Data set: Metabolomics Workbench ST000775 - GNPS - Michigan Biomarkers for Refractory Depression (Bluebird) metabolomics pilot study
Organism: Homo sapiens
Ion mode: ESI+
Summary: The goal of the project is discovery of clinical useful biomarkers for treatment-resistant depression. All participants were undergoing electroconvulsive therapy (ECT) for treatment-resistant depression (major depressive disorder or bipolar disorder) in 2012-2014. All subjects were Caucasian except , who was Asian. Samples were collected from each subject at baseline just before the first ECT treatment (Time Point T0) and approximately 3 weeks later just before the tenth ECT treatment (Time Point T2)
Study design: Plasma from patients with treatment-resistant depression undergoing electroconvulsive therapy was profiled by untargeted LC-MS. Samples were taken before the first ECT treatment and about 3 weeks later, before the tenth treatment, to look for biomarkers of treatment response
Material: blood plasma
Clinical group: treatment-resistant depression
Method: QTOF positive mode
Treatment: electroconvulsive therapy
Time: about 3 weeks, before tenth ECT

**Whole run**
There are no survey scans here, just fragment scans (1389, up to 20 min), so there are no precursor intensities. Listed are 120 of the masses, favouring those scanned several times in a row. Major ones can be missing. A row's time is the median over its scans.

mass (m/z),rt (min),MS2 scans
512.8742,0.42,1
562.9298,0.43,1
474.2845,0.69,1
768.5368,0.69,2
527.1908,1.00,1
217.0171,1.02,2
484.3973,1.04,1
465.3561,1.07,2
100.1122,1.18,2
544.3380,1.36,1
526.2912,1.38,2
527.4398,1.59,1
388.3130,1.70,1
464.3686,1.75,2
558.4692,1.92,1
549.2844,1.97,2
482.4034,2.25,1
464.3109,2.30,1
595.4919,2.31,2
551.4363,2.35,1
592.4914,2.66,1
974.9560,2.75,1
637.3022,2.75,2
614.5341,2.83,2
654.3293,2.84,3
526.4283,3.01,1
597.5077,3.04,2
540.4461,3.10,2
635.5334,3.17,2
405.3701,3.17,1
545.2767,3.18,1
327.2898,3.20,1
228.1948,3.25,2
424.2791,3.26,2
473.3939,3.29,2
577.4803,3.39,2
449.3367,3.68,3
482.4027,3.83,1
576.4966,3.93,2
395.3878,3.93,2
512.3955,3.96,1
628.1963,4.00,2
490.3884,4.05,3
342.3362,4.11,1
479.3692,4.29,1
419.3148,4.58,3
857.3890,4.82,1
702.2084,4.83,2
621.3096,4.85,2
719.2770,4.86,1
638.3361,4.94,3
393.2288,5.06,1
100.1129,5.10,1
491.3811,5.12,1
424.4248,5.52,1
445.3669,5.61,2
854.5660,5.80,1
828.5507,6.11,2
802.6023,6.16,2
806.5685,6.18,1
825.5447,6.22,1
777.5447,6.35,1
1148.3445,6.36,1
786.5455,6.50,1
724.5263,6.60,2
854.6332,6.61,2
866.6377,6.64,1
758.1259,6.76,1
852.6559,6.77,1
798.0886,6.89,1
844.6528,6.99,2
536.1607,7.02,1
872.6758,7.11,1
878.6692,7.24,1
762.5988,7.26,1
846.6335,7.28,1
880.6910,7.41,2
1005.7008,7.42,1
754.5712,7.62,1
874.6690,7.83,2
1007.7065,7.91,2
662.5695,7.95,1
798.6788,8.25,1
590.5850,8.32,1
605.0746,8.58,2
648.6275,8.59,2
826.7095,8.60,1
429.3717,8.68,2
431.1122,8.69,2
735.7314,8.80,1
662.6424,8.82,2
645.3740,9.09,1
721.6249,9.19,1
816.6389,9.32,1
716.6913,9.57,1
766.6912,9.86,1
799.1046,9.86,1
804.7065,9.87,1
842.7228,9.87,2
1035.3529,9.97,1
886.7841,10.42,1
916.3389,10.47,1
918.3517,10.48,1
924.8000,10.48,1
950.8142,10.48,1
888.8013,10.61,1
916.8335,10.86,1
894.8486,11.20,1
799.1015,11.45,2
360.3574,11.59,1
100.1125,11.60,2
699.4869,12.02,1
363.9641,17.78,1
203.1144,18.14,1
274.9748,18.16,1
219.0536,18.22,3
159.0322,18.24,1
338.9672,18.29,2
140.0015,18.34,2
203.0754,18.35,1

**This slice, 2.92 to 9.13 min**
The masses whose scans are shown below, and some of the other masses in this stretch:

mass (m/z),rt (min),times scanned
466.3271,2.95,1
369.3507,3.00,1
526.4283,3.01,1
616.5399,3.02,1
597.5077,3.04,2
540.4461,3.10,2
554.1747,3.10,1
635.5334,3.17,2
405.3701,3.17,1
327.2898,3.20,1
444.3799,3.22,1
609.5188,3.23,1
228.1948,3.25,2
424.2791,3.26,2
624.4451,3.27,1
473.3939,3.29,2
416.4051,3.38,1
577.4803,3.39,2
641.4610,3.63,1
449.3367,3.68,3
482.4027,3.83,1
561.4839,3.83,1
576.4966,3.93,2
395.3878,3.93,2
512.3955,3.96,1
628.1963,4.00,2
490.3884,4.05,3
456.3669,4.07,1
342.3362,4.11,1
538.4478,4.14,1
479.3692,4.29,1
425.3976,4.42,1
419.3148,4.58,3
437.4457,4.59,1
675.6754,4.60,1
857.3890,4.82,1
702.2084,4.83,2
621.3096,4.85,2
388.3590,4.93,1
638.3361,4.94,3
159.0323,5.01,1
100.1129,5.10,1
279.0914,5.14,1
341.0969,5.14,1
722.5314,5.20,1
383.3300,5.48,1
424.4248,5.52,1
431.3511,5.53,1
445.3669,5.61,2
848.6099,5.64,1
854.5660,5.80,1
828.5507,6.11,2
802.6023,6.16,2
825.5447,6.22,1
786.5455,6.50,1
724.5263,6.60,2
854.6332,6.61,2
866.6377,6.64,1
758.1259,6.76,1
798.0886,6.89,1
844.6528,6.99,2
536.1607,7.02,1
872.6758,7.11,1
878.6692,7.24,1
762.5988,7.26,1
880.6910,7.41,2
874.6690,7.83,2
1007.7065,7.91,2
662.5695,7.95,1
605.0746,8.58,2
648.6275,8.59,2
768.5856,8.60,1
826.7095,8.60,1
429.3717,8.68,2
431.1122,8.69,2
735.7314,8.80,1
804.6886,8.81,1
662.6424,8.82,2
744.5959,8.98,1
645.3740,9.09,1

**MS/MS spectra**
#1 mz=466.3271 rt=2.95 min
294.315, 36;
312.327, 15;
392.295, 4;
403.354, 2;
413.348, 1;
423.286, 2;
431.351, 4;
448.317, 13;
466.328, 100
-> C23H49NO6P+; most likely C23H48NO6P as [M+H]+. No structure assigned. Likely class: Glycerophospholipids.
Peak formulas, by exact mass:
  m/z 294.315 C20H40N+ loss of C3H9O6P
  m/z 312.327 C20H42NO+ loss of C3H7O5P
  m/z 392.295 C20H43NO4P+ loss of C3H6O2
  m/z 423.286 C21H44O6P+ loss of C2H5N
  m/z 448.317 C23H47NO5P+ loss of H2O
  m/z 466.328 C23H49NO6P+ (precursor)

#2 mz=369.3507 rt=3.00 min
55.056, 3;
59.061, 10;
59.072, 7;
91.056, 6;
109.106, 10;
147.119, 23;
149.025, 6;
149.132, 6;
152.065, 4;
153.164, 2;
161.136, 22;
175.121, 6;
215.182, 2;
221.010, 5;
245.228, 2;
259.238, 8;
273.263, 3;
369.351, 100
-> Tentative composition C27H45+. This spectrum alone may not be enough to confirm it.

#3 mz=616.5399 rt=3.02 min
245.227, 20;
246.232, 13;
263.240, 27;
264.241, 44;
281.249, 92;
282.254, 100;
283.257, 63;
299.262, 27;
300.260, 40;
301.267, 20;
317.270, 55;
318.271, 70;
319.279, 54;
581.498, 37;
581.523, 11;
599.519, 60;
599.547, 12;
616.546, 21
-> Tentative composition C36H72NO6+. What was isolated is the M+2 isotope of that ion.

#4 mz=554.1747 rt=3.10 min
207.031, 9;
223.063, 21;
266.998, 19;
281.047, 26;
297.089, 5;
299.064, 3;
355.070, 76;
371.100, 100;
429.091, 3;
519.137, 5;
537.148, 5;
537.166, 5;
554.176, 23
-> Likely siloxane background ion.

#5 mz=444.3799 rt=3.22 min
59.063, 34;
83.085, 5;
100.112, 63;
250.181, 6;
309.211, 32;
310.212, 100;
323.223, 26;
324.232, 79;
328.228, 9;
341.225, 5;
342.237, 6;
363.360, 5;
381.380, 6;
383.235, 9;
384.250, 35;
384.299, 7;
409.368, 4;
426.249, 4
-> Low-mass fragments fit 100.112 C6H14N+, 83.085 C6H11+.

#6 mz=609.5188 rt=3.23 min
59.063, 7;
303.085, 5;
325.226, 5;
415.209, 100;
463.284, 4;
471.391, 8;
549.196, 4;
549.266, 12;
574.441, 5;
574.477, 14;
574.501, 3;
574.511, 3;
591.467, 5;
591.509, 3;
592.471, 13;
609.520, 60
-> Tentative composition C36H69N2O5+. This ion alone may not settle the call.

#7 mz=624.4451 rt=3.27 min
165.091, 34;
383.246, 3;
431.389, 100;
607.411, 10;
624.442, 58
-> Tentative formulas, best first: C35H62NO8+, score 0.31.

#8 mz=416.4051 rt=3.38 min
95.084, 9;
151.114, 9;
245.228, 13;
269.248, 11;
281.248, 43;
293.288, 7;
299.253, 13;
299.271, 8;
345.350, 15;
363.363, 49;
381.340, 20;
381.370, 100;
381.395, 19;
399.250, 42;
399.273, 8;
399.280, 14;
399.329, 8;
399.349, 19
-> Neutral losses: H2O + NH3 to 381.370.

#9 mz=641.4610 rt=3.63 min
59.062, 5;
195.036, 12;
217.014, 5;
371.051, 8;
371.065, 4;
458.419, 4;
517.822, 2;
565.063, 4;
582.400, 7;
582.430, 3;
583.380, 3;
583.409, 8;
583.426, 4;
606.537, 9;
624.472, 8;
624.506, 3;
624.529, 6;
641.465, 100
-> Tentative composition C33H67N2NaO6P+.

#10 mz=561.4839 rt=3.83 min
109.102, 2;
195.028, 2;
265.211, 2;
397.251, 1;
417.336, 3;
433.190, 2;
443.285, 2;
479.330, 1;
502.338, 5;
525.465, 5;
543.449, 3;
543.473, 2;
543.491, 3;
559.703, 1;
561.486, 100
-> Neutral losses: 2 H2O to 525.465. Low-mass fragments fit 109.102 C8H13+.

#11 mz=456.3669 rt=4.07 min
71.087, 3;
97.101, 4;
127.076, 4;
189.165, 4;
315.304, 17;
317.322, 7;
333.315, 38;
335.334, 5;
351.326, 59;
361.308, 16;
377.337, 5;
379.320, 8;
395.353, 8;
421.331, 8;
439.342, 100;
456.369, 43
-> C26H50NO5+; most likely C26H46O5 as [M+NH4]+. No structure assigned. Likely class: Fatty Acyls.
Peak formulas, by exact mass:
  m/z 127.076 C7H11O2+
  m/z 315.304 C23H39+
  m/z 317.322 C23H41+ loss of C3H9NO5
  m/z 333.315 C23H41O+ loss of C3H9NO4
  m/z 351.326 C23H43O2+ loss of C3H7NO3
  m/z 379.320 C24H43O3+ loss of C2H7NO2
  m/z 395.353 C25H47O3+ loss of CH3NO2
  m/z 421.331 C26H45O4+ loss of H2O + NH3
  m/z 439.342 C26H47O5+ loss of NH3
  m/z 456.369 C26H50NO5+ (precursor)
Chance of each structure for C26H46O5 [M+NH4]+:
  0.46 CCCCCCCCCCCCCCCCCC=C1CC(CO)(COC(C)=O)OC1=O
  0.54 none of these

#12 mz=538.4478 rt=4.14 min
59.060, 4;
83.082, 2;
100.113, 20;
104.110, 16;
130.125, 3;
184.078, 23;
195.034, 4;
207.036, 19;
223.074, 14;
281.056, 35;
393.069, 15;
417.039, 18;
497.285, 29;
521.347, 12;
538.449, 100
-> Low-mass fragments fit 100.113 C6H14N+, 59.060 C2H7N2+.

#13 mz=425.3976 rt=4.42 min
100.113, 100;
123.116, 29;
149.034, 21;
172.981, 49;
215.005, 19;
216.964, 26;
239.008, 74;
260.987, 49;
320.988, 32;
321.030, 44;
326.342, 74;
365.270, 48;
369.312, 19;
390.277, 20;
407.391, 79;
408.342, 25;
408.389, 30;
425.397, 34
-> Neutral losses: H2O to 407.391. Low-mass fragments fit 100.113 C6H14N+.

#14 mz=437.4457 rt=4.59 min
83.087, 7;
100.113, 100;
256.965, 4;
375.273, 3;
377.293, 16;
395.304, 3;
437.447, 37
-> C28H57N2O+; most likely C28H56N2O as [M+H]+. No structure assigned.
Peak formulas, by exact mass:
  m/z 100.113 C6H14N+
  m/z 437.447 C28H57N2O+ (precursor)

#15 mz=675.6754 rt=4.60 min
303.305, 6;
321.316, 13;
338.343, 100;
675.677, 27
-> Composition C44H87N2O2+; not identified further. Likely class: Fatty Acyls.
Peak formulas, by exact mass:
  m/z 303.305 C22H39+
  m/z 321.316 C22H41O+
  m/z 338.343 C22H44NO+
  m/z 675.677 C44H87N2O2+ (precursor)

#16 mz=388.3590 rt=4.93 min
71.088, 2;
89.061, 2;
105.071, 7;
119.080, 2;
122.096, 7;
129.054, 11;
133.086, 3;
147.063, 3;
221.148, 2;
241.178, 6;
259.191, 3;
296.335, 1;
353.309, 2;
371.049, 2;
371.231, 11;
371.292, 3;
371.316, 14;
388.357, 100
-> Low-mass fragments fit 122.096 C8H12N+, 89.061 C4H9O2+.

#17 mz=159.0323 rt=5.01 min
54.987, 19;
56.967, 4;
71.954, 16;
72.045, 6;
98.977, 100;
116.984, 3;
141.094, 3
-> Likely inorganic or metal-containing ion.

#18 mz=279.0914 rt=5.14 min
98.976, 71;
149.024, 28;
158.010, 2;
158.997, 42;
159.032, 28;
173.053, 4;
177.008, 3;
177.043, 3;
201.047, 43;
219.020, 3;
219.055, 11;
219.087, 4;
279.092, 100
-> Likely metal adduct ion.

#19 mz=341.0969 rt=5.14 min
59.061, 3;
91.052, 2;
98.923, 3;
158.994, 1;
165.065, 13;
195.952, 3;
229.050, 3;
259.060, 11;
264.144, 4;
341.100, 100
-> Neutral losses: C6H8O6 to 165.065. Low-mass fragments fit 59.061 C2H7N2+.

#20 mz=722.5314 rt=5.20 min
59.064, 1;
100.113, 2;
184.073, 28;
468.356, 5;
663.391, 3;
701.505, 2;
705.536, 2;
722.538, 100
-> Low-mass fragments fit 100.113 C6H14N+. Tentative formulas, best first: C38H77NO9P+, score 0.49.

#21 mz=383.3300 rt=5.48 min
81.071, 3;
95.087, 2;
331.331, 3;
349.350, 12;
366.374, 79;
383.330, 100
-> Tentative composition C27H43O+. This spectrum alone may not be enough to confirm it.

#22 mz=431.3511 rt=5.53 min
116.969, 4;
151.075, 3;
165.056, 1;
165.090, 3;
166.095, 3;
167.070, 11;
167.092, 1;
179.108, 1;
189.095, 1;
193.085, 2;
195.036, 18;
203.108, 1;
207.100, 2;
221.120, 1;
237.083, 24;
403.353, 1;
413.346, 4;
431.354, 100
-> Composition C28H47O3+; not identified further. A better scan would help confirm this.

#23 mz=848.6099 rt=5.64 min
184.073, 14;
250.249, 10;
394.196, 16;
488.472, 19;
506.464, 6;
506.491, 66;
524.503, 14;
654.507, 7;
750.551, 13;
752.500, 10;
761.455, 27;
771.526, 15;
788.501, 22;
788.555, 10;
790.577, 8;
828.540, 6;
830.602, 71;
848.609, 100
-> C45H86NO13+; most likely C45H85NO13 as [M+H]+. No structure assigned. Likely class: Sphingolipids.
Peak formulas, by exact mass:
  m/z 394.196 C28H26O2+•
  m/z 488.472 C29H62NO4+
  m/z 506.491 C33H64NO2+
  m/z 524.503 C33H66NO3+
  m/z 654.507 C38H70O8+•
  m/z 771.526 C42H75O12+
  m/z 788.555 C42H78NO12+ loss of C3H8O
  m/z 830.602 C45H84NO12+ loss of H2O
  m/z 848.609 C45H86NO13+ (precursor)

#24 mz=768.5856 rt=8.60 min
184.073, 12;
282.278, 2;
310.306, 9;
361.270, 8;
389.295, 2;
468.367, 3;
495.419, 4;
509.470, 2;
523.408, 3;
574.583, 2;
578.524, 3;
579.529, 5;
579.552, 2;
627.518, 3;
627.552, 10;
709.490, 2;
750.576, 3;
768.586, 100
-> Tentative composition C42H84NNaO7P+. This ion alone may not settle the call.
Peak formulas, by exact mass:
  m/z 495.419 C27H60O5P+
  m/z 750.576 C42H82NNaO6P+ loss of H2O
  m/z 768.586 C42H84NNaO7P+ (precursor)

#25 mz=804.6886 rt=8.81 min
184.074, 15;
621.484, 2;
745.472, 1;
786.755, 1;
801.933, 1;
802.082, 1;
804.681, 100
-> Tentative composition C46H95NO7P+.
Peak formulas, by exact mass:
  m/z 184.074 C5H15NO4P+
  m/z 621.484 C34H70O7P+ loss of C12H25N
  m/z 804.681 C46H95NO7P+ (precursor)

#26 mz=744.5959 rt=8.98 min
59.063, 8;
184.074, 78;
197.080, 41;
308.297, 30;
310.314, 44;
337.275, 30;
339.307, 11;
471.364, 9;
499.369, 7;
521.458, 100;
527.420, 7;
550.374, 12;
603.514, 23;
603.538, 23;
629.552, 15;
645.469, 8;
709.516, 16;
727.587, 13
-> No confident match or formula.

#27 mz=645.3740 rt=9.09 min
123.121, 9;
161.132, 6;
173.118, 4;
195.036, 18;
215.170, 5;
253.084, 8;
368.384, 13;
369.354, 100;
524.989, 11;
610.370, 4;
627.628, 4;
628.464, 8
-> Tentative composition C33H58O10P+.
Peak formulas, by exact mass:
  m/z 173.118 C9H17O3+
  m/z 253.084 C9H18O6P+
  m/z 369.354 C27H45+
Chance of each structure for C33H57O10P [M+H]+:
  0.16 CC(C)CCCC(C)C1CCC2C3CC=C4CC(OP(=O)(O)OCC(O)C(O)C(O)C(O)C(=O)O)CCC4(C)C3CCC12C
  0.04 CC(CCCC(C)(C)O)C1CCC2C3CC=C4CC(OP(=O)(O)OC5OC(CO)C(O)C(O)C5O)CCC4(C)C3CCC12C
  0.80 none of these

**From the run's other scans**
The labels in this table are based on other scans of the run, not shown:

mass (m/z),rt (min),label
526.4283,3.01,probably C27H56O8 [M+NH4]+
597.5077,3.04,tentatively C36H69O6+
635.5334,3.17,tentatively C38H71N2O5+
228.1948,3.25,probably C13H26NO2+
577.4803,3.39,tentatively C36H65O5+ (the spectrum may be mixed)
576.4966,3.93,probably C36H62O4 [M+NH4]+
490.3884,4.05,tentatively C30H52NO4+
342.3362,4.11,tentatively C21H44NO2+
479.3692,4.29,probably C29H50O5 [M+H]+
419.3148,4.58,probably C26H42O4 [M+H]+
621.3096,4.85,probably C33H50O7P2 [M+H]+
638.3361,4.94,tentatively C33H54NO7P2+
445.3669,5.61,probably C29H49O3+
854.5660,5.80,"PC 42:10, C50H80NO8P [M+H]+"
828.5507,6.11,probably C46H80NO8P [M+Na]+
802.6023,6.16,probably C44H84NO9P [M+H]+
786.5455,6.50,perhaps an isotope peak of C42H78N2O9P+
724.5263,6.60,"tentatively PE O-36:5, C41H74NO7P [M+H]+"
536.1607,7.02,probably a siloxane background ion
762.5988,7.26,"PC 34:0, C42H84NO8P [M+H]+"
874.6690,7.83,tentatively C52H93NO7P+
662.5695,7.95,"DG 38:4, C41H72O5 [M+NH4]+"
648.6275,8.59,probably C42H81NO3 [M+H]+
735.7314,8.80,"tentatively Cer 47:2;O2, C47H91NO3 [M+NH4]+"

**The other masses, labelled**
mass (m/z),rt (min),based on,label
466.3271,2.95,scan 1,probably C23H48NO6P [M+H]+
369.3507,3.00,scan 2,tentatively C27H45+
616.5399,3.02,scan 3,perhaps an isotope peak of C36H72NO6+
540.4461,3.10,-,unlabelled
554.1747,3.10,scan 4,probably a siloxane background ion
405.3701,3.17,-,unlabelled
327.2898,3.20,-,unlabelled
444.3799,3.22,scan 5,unlabelled
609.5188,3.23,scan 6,tentatively C36H69N2O5+
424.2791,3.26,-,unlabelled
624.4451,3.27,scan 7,unlabelled
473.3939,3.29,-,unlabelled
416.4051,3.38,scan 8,unlabelled
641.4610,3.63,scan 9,tentatively C33H67N2NaO6P+
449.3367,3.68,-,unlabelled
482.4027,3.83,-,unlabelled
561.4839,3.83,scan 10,unlabelled
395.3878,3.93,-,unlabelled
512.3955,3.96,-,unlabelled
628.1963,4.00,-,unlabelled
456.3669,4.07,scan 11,probably C26H46O5 [M+NH4]+
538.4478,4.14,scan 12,unlabelled
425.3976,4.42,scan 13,unlabelled
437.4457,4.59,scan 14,probably C28H56N2O [M+H]+
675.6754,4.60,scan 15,C44H87N2O2+
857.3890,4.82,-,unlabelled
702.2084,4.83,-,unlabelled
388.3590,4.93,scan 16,unlabelled
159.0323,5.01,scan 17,probably an inorganic or metal-containing ion
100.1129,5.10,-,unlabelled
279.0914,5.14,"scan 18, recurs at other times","probably a metal adduct ion (perhaps background, or a peak's tail)"
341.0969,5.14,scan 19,unlabelled
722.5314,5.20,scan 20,unlabelled
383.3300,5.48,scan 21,tentatively C27H43O+
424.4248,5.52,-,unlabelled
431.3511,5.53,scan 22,probably C28H47O3+
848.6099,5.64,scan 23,probably C45H85NO13 [M+H]+
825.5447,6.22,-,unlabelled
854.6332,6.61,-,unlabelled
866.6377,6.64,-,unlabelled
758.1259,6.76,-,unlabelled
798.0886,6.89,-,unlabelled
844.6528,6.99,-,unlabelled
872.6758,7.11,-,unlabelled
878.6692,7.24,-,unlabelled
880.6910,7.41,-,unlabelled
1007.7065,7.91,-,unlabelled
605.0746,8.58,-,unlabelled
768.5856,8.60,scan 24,tentatively C42H84NNaO7P+
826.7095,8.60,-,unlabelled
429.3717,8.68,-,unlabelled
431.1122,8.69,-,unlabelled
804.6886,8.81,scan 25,tentatively C46H95NO7P+
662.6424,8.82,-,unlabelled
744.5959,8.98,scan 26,unlabelled
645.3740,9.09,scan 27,tentatively C33H58O10P+